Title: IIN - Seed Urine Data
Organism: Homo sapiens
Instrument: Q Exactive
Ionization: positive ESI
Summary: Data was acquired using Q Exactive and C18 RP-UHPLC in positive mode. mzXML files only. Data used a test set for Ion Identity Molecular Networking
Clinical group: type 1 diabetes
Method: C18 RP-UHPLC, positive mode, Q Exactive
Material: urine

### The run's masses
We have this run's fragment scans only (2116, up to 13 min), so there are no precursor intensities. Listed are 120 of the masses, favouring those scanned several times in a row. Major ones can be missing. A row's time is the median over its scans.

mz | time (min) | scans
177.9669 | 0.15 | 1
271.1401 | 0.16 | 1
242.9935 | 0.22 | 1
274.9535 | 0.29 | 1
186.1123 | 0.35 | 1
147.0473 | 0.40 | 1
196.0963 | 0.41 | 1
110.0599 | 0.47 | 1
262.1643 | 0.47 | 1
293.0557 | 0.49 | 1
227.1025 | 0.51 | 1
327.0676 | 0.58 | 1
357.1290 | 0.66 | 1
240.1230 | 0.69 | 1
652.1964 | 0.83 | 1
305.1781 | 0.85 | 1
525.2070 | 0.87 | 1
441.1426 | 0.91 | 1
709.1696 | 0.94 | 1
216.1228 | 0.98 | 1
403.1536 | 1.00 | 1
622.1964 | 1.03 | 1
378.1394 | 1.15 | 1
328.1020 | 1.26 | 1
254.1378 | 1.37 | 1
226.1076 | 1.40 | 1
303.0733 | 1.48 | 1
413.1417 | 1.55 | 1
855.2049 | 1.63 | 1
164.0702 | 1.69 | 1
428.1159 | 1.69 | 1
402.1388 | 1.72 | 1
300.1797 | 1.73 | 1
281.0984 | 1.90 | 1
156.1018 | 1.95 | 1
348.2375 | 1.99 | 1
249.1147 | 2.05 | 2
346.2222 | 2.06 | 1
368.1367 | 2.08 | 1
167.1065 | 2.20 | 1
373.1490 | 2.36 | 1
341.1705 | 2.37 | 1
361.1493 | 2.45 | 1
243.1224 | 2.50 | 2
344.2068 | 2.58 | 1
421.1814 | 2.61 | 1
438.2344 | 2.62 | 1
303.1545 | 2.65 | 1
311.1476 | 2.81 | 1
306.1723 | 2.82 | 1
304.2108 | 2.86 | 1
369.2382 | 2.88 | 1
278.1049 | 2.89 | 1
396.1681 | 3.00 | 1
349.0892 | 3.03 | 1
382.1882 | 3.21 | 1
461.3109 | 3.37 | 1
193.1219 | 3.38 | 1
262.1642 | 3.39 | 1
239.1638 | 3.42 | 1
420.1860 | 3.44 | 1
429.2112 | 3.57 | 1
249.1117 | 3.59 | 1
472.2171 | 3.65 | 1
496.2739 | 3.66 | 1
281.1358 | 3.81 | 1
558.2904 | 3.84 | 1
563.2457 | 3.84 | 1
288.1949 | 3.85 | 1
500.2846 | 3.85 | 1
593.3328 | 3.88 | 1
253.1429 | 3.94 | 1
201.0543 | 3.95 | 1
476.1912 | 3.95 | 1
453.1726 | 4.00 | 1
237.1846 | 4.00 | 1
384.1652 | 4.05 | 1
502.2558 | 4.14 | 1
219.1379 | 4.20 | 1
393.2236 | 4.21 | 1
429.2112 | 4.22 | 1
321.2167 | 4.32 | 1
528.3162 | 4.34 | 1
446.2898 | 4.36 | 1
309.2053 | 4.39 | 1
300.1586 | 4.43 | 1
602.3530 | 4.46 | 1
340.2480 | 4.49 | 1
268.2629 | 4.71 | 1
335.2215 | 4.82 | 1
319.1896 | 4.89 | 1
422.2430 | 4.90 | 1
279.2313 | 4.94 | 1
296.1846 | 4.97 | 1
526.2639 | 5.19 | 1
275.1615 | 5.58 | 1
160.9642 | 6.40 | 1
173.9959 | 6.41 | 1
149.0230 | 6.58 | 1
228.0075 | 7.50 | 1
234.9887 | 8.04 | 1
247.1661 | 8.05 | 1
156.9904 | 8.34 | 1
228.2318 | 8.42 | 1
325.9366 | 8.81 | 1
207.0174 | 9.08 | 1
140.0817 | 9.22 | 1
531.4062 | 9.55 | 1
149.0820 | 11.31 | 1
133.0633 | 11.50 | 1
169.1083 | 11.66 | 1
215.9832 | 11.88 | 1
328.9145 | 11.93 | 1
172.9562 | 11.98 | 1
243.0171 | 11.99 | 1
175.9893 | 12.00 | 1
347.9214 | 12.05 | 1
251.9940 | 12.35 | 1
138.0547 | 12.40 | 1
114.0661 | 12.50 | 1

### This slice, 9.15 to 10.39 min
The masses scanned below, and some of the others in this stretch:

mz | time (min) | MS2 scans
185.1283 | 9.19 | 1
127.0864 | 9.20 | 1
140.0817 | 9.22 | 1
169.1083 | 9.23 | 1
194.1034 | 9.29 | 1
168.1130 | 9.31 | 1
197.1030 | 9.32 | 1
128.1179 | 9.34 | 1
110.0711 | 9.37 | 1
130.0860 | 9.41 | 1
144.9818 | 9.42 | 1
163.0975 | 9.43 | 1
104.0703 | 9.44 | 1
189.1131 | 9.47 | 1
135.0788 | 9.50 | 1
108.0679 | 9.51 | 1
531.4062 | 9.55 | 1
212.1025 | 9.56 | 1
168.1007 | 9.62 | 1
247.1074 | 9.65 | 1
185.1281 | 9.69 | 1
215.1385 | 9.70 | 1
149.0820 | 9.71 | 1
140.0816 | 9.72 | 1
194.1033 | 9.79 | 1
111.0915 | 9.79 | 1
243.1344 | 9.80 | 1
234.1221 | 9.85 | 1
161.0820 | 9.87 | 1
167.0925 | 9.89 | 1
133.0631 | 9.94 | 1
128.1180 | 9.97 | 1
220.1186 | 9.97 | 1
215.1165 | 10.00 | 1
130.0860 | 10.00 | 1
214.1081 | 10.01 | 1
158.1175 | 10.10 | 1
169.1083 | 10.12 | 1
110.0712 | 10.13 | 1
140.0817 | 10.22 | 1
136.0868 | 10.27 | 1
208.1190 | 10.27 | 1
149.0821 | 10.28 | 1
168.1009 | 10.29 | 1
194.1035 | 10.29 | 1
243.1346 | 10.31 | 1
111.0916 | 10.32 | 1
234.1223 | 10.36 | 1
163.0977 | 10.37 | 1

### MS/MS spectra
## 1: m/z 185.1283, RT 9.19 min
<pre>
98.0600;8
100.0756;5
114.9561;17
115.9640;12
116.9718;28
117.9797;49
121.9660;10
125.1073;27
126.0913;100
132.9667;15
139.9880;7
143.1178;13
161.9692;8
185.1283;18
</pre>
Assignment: [M+H]+ of C9H16N2O2; best candidate, uncertain: N-[3-(2-oxopyrrolidin-1-yl)propyl]acetamide, CC(=O)NCCCN1CCCC1=O. Estimated probability 0.69. Likely class: Pyrrolidines.
Structure candidates for C9H16N2O2 [M+H]+, most likely first: 0.69 N-[3-(2-oxopyrrolidin-1-yl)propyl]acetamide, CC(=O)NCCCN1CCCC1=O; 0.31 other
Peak assignments: m/z 185.1283 C9H17N2O2+ precursor; m/z 143.1178 C7H15N2O+ loss of C2H2O; m/z 126.0913 C7H12NO+ loss of C2H5NO; m/z 125.1073 C7H13N2+ loss of C2H4O2; m/z 100.0756 C5H10NO+ loss of C4H7NO; m/z 98.0600 C5H8NO+ loss of C4H9NO

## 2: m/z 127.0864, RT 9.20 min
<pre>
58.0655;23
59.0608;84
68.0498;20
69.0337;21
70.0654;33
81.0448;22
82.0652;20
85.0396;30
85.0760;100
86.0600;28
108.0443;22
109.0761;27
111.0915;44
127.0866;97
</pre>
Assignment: Ion formula C6H11N2O+; adduct and structure open. Estimated probability 1.00.
Peak assignments: m/z 127.0866 C6H11N2O+ precursor; m/z 109.0761 C6H9N2+ loss of H2O; m/z 86.0600 C4H8NO+ loss of C2H3N; m/z 85.0760 C4H9N2+ loss of C2H2O; m/z 85.0396 C3H5N2O+ loss of C3H6; m/z 82.0652 C5H8N+ loss of CH3NO; m/z 81.0448 C4H5N2+ loss of C2H6O; m/z 70.0654 C4H8N+ loss of C2H3NO; m/z 69.0337 C4H5O+ loss of C2H6N2; m/z 68.0498 C4H6N+ loss of C2H5NO; m/z 59.0608 C2H7N2+ loss of C4H4O; m/z 58.0655 C3H8N+ loss of C3H3NO

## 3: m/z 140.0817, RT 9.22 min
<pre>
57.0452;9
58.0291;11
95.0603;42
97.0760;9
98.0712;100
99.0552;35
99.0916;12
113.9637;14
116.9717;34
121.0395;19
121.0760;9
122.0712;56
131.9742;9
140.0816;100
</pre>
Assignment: Ion formula C6H10N3O+; adduct and structure open. Estimated probability 1.00.
Peak assignments: m/z 140.0816 C6H10N3O+ precursor; m/z 122.0712 C6H8N3+ loss of H2O; m/z 99.0552 C4H7N2O+ loss of C2H3N; m/z 98.0712 C4H8N3+ loss of C2H2O; m/z 97.0760 C5H9N2+ loss of HNCO; m/z 95.0603 C5H7N2+ loss of CH3NO; m/z 58.0291 C2H4NO+ loss of C4H6N2; m/z 57.0452 C2H5N2+ loss of C4H5NO

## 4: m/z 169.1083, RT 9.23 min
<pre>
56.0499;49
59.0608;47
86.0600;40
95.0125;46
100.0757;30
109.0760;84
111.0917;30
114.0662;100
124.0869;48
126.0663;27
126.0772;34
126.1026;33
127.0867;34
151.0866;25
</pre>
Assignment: Ion formula C7H13N4O+; adduct and structure open. Estimated probability 0.91.
Peak assignments: m/z 127.0867 C6H11N2O+ loss of CH2N2; m/z 126.1026 C6H12N3+ loss of HNCO; m/z 126.0663 C5H8N3O+ loss of C2H5N; m/z 124.0869 C6H10N3+ loss of CH3NO; m/z 114.0662 C4H8N3O+ loss of C3H5N; m/z 111.0917 C6H11N2+ loss of CH2N2O; m/z 109.0760 C6H9N2+ loss of CH4N2O; m/z 100.0757 C5H10NO+ loss of C2H3N3; m/z 86.0600 C4H8NO+ loss of C3H5N3; m/z 59.0608 C2H7N2+ loss of C5H6N2O; m/z 56.0499 C3H6N+ loss of C4H7N3O

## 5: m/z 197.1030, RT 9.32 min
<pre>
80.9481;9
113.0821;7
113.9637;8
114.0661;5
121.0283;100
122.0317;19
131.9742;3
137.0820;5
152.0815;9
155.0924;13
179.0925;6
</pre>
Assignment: Best ion formula, uncertain: C8H13N4O2+. Estimated probability 0.76.
Peak assignments: m/z 179.0925 C8H11N4O+ loss of H2O; m/z 155.0924 C6H11N4O+ loss of C2H2O; m/z 152.0815 C7H10N3O+ loss of CH3NO; m/z 137.0820 C6H9N4+ loss of C2H4O2; m/z 114.0661 C4H8N3O+ loss of C4H5NO; m/z 113.0821 C4H9N4+ loss of C4H4O2

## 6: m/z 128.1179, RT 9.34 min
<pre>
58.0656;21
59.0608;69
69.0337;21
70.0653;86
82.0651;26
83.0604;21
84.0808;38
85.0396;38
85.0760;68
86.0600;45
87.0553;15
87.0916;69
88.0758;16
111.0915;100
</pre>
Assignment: Ion formula C6H14N3+; adduct and structure open. Estimated probability 1.00.
Peak assignments: m/z 111.0915 C6H11N2+ loss of NH3; m/z 87.0916 C4H11N2+ loss of C2H3N; m/z 85.0760 C4H9N2+ loss of C2H5N; m/z 84.0808 C5H10N+ loss of CH4N2; m/z 83.0604 C4H7N2+ loss of C2H7N; m/z 82.0651 C5H8N+ loss of CH6N2; m/z 70.0653 C4H8N+ loss of C2H6N2; m/z 59.0608 C2H7N2+ loss of C4H7N; m/z 58.0656 C3H8N+ loss of C3H6N2

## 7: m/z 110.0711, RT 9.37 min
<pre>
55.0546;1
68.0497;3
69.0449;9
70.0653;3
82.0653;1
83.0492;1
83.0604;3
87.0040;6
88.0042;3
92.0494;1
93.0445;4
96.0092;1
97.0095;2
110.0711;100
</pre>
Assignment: Ion formula C5H8N3+; adduct and structure open. Estimated probability 1.00.
Peak assignments: m/z 110.0711 C5H8N3+ precursor; m/z 93.0445 C5H5N2+ loss of NH3; m/z 83.0604 C4H7N2+ loss of HCN; m/z 70.0653 C4H8N+ loss of CN2; m/z 69.0449 C3H5N2+ loss of C2H3N; m/z 68.0497 C4H6N+ loss of CH2N2; m/z 55.0546 C4H7+ loss of CHN3

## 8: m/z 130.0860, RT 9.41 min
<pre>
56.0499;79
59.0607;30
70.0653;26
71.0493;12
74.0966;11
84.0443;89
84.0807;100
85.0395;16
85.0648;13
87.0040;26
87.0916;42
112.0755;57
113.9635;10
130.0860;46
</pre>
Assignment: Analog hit: 5-propyloxolan-2-one | CCCC1CCC(=O)O1 | [M+H]+ | delta +0.9952 | +N -CH. Likely C6H11NO2, observed as [M+H]+. The link is tentative.
Peak assignments: m/z 130.0860 C6H12NO2+ precursor; m/z 112.0755 C6H10NO+ loss of H2O; m/z 84.0807 C5H10N+ loss of CH2O2; m/z 84.0443 C4H6NO+ loss of C2H6O; m/z 71.0493 C4H7O+ loss of C2H5NO; m/z 70.0653 C4H8N+ loss of C2H4O2; m/z 56.0499 C3H6N+ loss of C3H6O2

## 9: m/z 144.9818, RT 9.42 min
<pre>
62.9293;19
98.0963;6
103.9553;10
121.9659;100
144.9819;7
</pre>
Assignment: Likely inorganic or metal-containing ion. Estimated probability 0.80.

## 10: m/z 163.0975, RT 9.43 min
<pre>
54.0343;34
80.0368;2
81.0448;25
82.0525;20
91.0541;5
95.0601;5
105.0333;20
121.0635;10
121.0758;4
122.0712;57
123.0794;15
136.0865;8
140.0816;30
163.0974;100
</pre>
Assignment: Ion formula C8H11N4+; adduct and structure open. Estimated probability 1.00.
Peak assignments: m/z 163.0974 C8H11N4+ precursor; m/z 136.0865 C7H10N3+ loss of HCN; m/z 123.0794 C6H9N3+•; m/z 122.0712 C6H8N3+ loss of C2H3N; m/z 121.0758 C7H9N2+ loss of CH2N2; m/z 121.0635 C6H7N3+•; m/z 95.0601 C5H7N2+ loss of C3H4N2; m/z 81.0448 C4H5N2+ loss of C4H6N2; m/z 54.0343 C3H4N+ loss of C5H7N3

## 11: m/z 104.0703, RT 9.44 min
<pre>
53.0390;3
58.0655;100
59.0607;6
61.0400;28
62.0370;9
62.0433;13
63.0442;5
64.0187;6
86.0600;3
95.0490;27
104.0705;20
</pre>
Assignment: C4H10NO2+; most likely C4H9NO2 as [M+H]+. No structure assigned. Estimated probability 0.99. Likely class: Carboxylic acids and derivatives.
Structure candidates for C4H9NO2 [M+H]+, most likely first: 0.43 2-aminobutyric acid, CCC(N)C(=O)O; 0.08 Dimethylglycine, CN(C)CC(=O)O; 0.49 other
Peak assignments: m/z 104.0705 C4H10NO2+ precursor; m/z 58.0655 C3H8N+ loss of CH2O2

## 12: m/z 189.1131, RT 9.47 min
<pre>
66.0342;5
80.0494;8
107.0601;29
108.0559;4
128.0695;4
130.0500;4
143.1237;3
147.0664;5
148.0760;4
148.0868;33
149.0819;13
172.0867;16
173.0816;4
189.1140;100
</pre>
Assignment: Ion formula C10H13N4+; adduct and structure open. Estimated probability 1.00.
Peak assignments: m/z 189.1140 C10H13N4+ precursor; m/z 173.0816 C9H9N4+ loss of CH4; m/z 172.0867 C10H10N3+ loss of NH3; m/z 149.0819 C7H9N4+ loss of C3H4; m/z 148.0868 C8H10N3+ loss of C2H3N; m/z 147.0664 C7H7N4+ loss of C3H6; m/z 108.0559 C5H6N3+ loss of C5H7N; m/z 107.0601 C6H7N2+ loss of C4H6N2; m/z 80.0494 C5H6N+ loss of C5H7N3; m/z 66.0342 C4H4N+ loss of C6H9N3

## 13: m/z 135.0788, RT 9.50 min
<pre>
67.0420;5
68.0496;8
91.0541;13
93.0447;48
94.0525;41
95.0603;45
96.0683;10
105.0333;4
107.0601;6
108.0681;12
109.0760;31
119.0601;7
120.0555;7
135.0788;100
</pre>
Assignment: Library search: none. No formula scored well. Mass differences fit HCN to 108.0681. Small ions: 120.0555 C6H6N3+, 119.0601 C7H7N2+, 107.0601 C6H7N2+, 95.0603 C5H7N2+, 93.0447 C5H5N2+, 91.0541 C7H7+, 68.0496 C4H6N+. Often a marker: 91.0541 (benzyl or tropylium); isomers are possible.

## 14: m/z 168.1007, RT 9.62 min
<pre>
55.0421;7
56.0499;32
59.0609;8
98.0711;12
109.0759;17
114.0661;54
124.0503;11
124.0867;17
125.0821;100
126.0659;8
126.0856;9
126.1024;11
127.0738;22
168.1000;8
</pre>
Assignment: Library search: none. No formula scored well. Small ions: 126.1024 C6H12N3+, 126.0659 C5H8N3O+, 125.0821 C5H9N4+, 124.0867 C6H10N3+, 124.0503 C5H6N3O+, 114.0661 C4H8N3O+, 109.0759 C6H9N2+, 98.0711 C4H8N3+, 59.0609 C2H7N2+, 56.0499 C3H6N+.

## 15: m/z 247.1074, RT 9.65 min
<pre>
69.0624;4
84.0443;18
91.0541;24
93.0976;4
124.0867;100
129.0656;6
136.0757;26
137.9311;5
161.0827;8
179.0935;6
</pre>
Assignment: Ion formula C13H15N2O3+; adduct and structure open. Some main peaks are unassigned, so the spectrum may be mixed.

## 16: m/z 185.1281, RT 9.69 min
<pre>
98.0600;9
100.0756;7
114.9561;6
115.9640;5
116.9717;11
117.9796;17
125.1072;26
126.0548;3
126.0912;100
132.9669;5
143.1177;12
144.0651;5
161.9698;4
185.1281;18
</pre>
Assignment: [M+H]+ of C9H16N2O2; best candidate, uncertain: N-[3-(2-oxopyrrolidin-1-yl)propyl]acetamide, CC(=O)NCCCN1CCCC1=O. Estimated probability 0.68.
Structure candidates for C9H16N2O2 [M+H]+, most likely first: 0.68 N-[3-(2-oxopyrrolidin-1-yl)propyl]acetamide, CC(=O)NCCCN1CCCC1=O; 0.32 other
Peak assignments: m/z 185.1281 C9H17N2O2+ precursor; m/z 143.1177 C7H15N2O+ loss of C2H2O; m/z 126.0912 C7H12NO+ loss of C2H5NO; m/z 125.1072 C7H13N2+ loss of C2H4O2; m/z 100.0756 C5H10NO+ loss of C4H7NO; m/z 98.0600 C5H8NO+ loss of C4H9NO

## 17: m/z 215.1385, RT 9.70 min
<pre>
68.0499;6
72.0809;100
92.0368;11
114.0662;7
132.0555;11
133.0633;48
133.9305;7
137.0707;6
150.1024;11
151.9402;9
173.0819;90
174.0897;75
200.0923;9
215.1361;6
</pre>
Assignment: Best ion formula, uncertain: C10H19N2O3+.

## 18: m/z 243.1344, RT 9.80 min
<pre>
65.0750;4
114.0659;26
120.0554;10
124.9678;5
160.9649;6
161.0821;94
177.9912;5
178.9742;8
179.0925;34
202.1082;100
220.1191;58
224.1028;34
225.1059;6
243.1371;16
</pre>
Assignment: Ion formula C12H15N6+; adduct and structure open. This ion alone may not settle the call. Estimated probability 0.93.
Peak assignments: m/z 243.1371 C12H15N6+ precursor; m/z 202.1082 C10H12N5+ loss of C2H3N; m/z 161.0821 C8H9N4+ loss of C4H6N2; m/z 120.0554 C6H6N3+ loss of C6H9N3

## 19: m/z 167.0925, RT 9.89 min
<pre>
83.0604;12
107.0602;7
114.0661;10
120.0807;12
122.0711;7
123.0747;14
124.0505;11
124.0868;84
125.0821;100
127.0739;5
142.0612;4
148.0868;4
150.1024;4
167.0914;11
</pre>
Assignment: C7H11N4O+; most likely C7H10N4O as [M+H]+. No structure assigned. Estimated probability 0.86.
Structure candidates for C7H10N4O [M+H]+, most likely first: 0.29 N-(2-amino-6-methylpyrimidin-4-yl)acetamide, CC(=O)Nc1cc(C)nc(N)n1; 0.05 CC(=O)Nc1nc(C)nc(C)n1 (in silico); 0.66 other
Peak assignments: m/z 167.0914 C7H11N4O+ precursor; m/z 125.0821 C5H9N4+ loss of C2H2O; m/z 124.0868 C6H10N3+ loss of HNCO; m/z 124.0505 C5H6N3O+ loss of C2H5N; m/z 122.0711 C6H8N3+ loss of CH3NO; m/z 114.0661 C4H8N3O+ loss of C3H3N; m/z 107.0602 C6H7N2+ loss of CH4N2O; m/z 83.0604 C4H7N2+ loss of C3H4N2O

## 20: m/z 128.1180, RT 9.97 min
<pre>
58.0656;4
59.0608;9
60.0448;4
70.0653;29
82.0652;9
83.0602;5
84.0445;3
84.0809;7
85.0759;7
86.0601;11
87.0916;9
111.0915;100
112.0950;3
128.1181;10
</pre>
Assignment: Ion formula C6H14N3+; adduct and structure open. Estimated probability 1.00.
Structure candidates for C6H13N3 [M+H]+, most likely first: 0.10 2-(2-methyl-4,5-dihydroimidazol-1-yl)ethanamine, CC1=NCCN1CCN; 0.90 other
Peak assignments: m/z 128.1181 C6H14N3+ precursor; m/z 111.0915 C6H11N2+ loss of NH3; m/z 87.0916 C4H11N2+ loss of C2H3N; m/z 85.0759 C4H9N2+ loss of C2H5N; m/z 84.0809 C5H10N+ loss of CH4N2; m/z 83.0602 C4H7N2+ loss of C2H7N; m/z 82.0652 C5H8N+ loss of CH6N2; m/z 70.0653 C4H8N+ loss of C2H6N2; m/z 59.0608 C2H7N2+ loss of C4H7N

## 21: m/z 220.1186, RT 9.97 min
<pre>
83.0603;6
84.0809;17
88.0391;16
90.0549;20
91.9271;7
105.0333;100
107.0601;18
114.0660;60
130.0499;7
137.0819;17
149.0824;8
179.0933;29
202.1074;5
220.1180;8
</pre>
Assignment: Best ion formula, uncertain: C10H14N5O+. This ion alone may not settle the call. Estimated probability 0.74.
Peak assignments: m/z 220.1180 C10H14N5O+ precursor; m/z 179.0933 C8H11N4O+ loss of C2H3N; m/z 149.0824 C7H9N4+ loss of C3H5NO; m/z 137.0819 C6H9N4+ loss of C4H5NO; m/z 114.0660 C4H8N3O+ loss of C6H6N2; m/z 107.0601 C6H7N2+ loss of C4H7N3O; m/z 105.0333 C7H5O+ loss of C3H9N5; m/z 84.0809 C5H10N+ loss of C5H4N4O; m/z 83.0603 C4H7N2+ loss of C6H7N3O

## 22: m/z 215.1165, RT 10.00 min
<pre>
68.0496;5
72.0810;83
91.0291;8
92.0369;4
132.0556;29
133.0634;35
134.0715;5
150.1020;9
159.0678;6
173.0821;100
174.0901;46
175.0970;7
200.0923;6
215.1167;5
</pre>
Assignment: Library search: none. No formula scored well. Small ions: 91.0291 C5H3N2+, 72.0810 C4H10N+, 68.0496 C4H6N+.

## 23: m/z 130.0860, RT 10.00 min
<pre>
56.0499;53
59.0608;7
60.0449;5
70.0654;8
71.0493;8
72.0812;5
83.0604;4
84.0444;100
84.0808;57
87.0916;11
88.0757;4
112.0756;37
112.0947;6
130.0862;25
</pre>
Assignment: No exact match. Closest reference: 5-propyloxolan-2-one, CCCC1CCC(=O)O1 ([M+H]+ 129.0910), shifted by +0.9952 (+N -CH). That gives C6H11NO2 ([M+H]+). The link is tentative.
Peak assignments: m/z 130.0862 C6H12NO2+ precursor; m/z 112.0756 C6H10NO+ loss of H2O; m/z 88.0757 C4H10NO+ loss of C2H2O; m/z 84.0808 C5H10N+ loss of CH2O2; m/z 84.0444 C4H6NO+ loss of C2H6O; m/z 71.0493 C4H7O+ loss of C2H5NO; m/z 70.0654 C4H8N+ loss of C2H4O2; m/z 56.0499 C3H6N+ loss of C3H6O2

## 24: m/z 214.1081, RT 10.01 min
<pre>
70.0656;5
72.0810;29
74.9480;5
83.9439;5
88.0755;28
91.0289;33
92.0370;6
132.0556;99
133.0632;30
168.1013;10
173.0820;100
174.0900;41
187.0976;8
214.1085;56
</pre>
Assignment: Ion formula C11H12N5+; adduct and structure open. Estimated probability 0.99.
Peak assignments: m/z 214.1085 C11H12N5+ precursor; m/z 187.0976 C10H11N4+ loss of HCN; m/z 174.0900 C9H10N4+•; m/z 173.0820 C9H9N4+ loss of C2H3N; m/z 133.0632 C7H7N3+•; m/z 132.0556 C7H6N3+ loss of C4H6N2; m/z 91.0289 C5H3N2+ loss of C6H9N3; m/z 70.0656 C4H8N+ loss of C7H4N4

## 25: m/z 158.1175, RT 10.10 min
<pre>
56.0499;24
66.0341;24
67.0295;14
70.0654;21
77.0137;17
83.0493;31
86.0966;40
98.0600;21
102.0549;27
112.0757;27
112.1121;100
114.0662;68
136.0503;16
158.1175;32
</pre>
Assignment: C8H16NO2+; most likely C8H15NO2 as [M+H]+. No structure assigned. Estimated probability 0.85.
Peak assignments: m/z 158.1175 C8H16NO2+ precursor; m/z 112.1121 C7H14N+ loss of CH2O2; m/z 112.0757 C6H10NO+ loss of C2H6O; m/z 102.0549 C4H8NO2+ loss of C4H8; m/z 98.0600 C5H8NO+ loss of C3H8O; m/z 86.0966 C5H12N+ loss of C3H4O2; m/z 83.0493 C5H7O+ loss of C3H9NO; m/z 70.0654 C4H8N+ loss of C4H8O2; m/z 66.0341 C4H4N+; m/z 56.0499 C3H6N+ loss of C5H10O2

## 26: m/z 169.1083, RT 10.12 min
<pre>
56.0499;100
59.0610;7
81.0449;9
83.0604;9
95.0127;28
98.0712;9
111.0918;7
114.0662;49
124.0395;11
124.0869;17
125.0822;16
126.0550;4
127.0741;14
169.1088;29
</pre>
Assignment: Ion formula C7H13N4O+; adduct and structure open. Estimated probability 0.91.
Peak assignments: m/z 169.1088 C7H13N4O+ precursor; m/z 125.0822 C5H9N4+ loss of C2H4O; m/z 124.0869 C6H10N3+ loss of CH3NO; m/z 114.0662 C4H8N3O+ loss of C3H5N; m/z 111.0918 C6H11N2+ loss of CH2N2O; m/z 98.0712 C4H8N3+ loss of C3H5NO; m/z 83.0604 C4H7N2+ loss of C3H6N2O; m/z 81.0449 C4H5N2+ loss of C3H8N2O; m/z 59.0610 C2H7N2+ loss of C5H6N2O; m/z 56.0499 C3H6N+ loss of C4H7N3O

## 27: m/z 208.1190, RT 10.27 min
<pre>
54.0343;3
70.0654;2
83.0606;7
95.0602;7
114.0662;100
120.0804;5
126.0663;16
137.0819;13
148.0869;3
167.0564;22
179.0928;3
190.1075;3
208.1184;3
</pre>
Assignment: C9H14N5O+; most likely C9H13N5O as [M+H]+. No structure assigned. Estimated probability 0.84.
Peak assignments: m/z 208.1184 C9H14N5O+ precursor; m/z 137.0819 C6H9N4+ loss of C3H5NO; m/z 126.0663 C5H8N3O+ loss of C4H6N2; m/z 114.0662 C4H8N3O+ loss of C5H6N2; m/z 95.0602 C5H7N2+ loss of C4H7N3O; m/z 83.0606 C4H7N2+ loss of C5H7N3O

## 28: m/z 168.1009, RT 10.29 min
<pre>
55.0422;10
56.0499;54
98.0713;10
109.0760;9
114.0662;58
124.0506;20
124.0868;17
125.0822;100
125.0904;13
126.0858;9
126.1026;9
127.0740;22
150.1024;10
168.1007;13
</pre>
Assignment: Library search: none. No formula scored well. Small ions: 125.0822 C5H9N4+, 124.0868 C6H10N3+, 114.0662 C4H8N3O+, 109.0760 C6H9N2+, 56.0499 C3H6N+.

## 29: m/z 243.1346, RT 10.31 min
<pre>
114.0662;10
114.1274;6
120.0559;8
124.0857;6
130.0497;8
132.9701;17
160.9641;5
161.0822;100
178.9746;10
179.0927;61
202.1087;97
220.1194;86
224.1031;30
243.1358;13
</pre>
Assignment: Ion formula C12H15N6+; adduct and structure open. This ion alone may not settle the call.

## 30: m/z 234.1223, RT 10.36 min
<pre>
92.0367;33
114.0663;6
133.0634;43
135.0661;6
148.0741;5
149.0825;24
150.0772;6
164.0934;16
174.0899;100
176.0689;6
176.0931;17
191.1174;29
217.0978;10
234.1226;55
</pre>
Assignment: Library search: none. No formula scored well. Mass differences fit HNCO to 191.1174.

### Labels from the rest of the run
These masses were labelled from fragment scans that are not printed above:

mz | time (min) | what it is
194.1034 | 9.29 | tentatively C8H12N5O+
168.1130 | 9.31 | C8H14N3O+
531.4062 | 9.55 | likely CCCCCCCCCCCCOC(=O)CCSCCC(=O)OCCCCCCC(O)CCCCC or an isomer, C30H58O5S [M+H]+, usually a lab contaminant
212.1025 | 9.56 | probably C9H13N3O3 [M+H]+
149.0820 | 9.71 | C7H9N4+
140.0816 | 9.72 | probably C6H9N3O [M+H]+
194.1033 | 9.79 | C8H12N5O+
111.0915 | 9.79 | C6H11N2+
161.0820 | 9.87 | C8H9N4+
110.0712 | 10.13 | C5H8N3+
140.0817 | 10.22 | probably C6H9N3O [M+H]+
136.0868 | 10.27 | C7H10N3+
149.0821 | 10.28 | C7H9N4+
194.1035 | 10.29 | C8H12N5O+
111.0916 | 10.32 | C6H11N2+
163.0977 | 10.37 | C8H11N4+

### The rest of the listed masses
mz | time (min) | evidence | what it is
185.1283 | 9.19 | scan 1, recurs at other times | tentatively N-[3-(2-oxopyrrolidin-1-yl)propyl]acetamide, C9H16N2O2 [M+H]+ (perhaps background, or a peak's tail)
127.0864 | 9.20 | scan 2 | C6H11N2O+
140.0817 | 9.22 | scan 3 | C6H10N3O+
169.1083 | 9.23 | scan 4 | C7H13N4O+
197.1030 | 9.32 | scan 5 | tentatively C8H13N4O2+
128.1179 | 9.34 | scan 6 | C6H14N3+
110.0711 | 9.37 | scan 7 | C5H8N3+
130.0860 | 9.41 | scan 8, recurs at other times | probably C6H11NO2 [M+H]+ (perhaps background, or a peak's tail)
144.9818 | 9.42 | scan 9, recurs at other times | probably an inorganic or metal-containing ion (perhaps background, or a peak's tail)
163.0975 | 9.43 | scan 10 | C8H11N4+
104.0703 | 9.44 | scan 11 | probably C4H9NO2 [M+H]+
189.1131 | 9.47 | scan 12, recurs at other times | C10H13N4+ (perhaps background, or a peak's tail)
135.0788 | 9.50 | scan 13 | unassigned
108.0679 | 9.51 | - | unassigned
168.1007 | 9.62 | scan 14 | unassigned
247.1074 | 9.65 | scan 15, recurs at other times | probably C13H15N2O3+ (the spectrum may be mixed) (perhaps background, or a peak's tail)
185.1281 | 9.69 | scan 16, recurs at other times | tentatively N-[3-(2-oxopyrrolidin-1-yl)propyl]acetamide, C9H16N2O2 [M+H]+ (perhaps background, or a peak's tail)
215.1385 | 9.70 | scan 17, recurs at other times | tentatively C10H19N2O3+ (perhaps background, or a peak's tail)
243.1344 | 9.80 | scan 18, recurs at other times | probably C12H15N6+ (perhaps background, or a peak's tail)
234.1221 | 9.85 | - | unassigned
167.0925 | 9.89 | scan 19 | probably C7H10N4O [M+H]+
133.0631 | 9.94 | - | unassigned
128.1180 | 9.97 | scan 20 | C6H14N3+
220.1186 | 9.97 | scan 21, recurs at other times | tentatively C10H14N5O+ (perhaps background, or a peak's tail)
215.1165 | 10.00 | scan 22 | unassigned
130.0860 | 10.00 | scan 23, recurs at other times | probably C6H11NO2 [M+H]+ (perhaps background, or a peak's tail)
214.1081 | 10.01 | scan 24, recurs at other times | C11H12N5+ (perhaps background, or a peak's tail)
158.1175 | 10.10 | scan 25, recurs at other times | probably C8H15NO2 [M+H]+ (perhaps background, or a peak's tail)
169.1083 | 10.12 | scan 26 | C7H13N4O+
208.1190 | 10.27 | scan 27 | probably C9H13N5O [M+H]+
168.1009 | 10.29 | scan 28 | unassigned
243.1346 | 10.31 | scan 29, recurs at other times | probably C12H15N6+ (perhaps background, or a peak's tail)
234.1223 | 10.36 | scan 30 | unassigned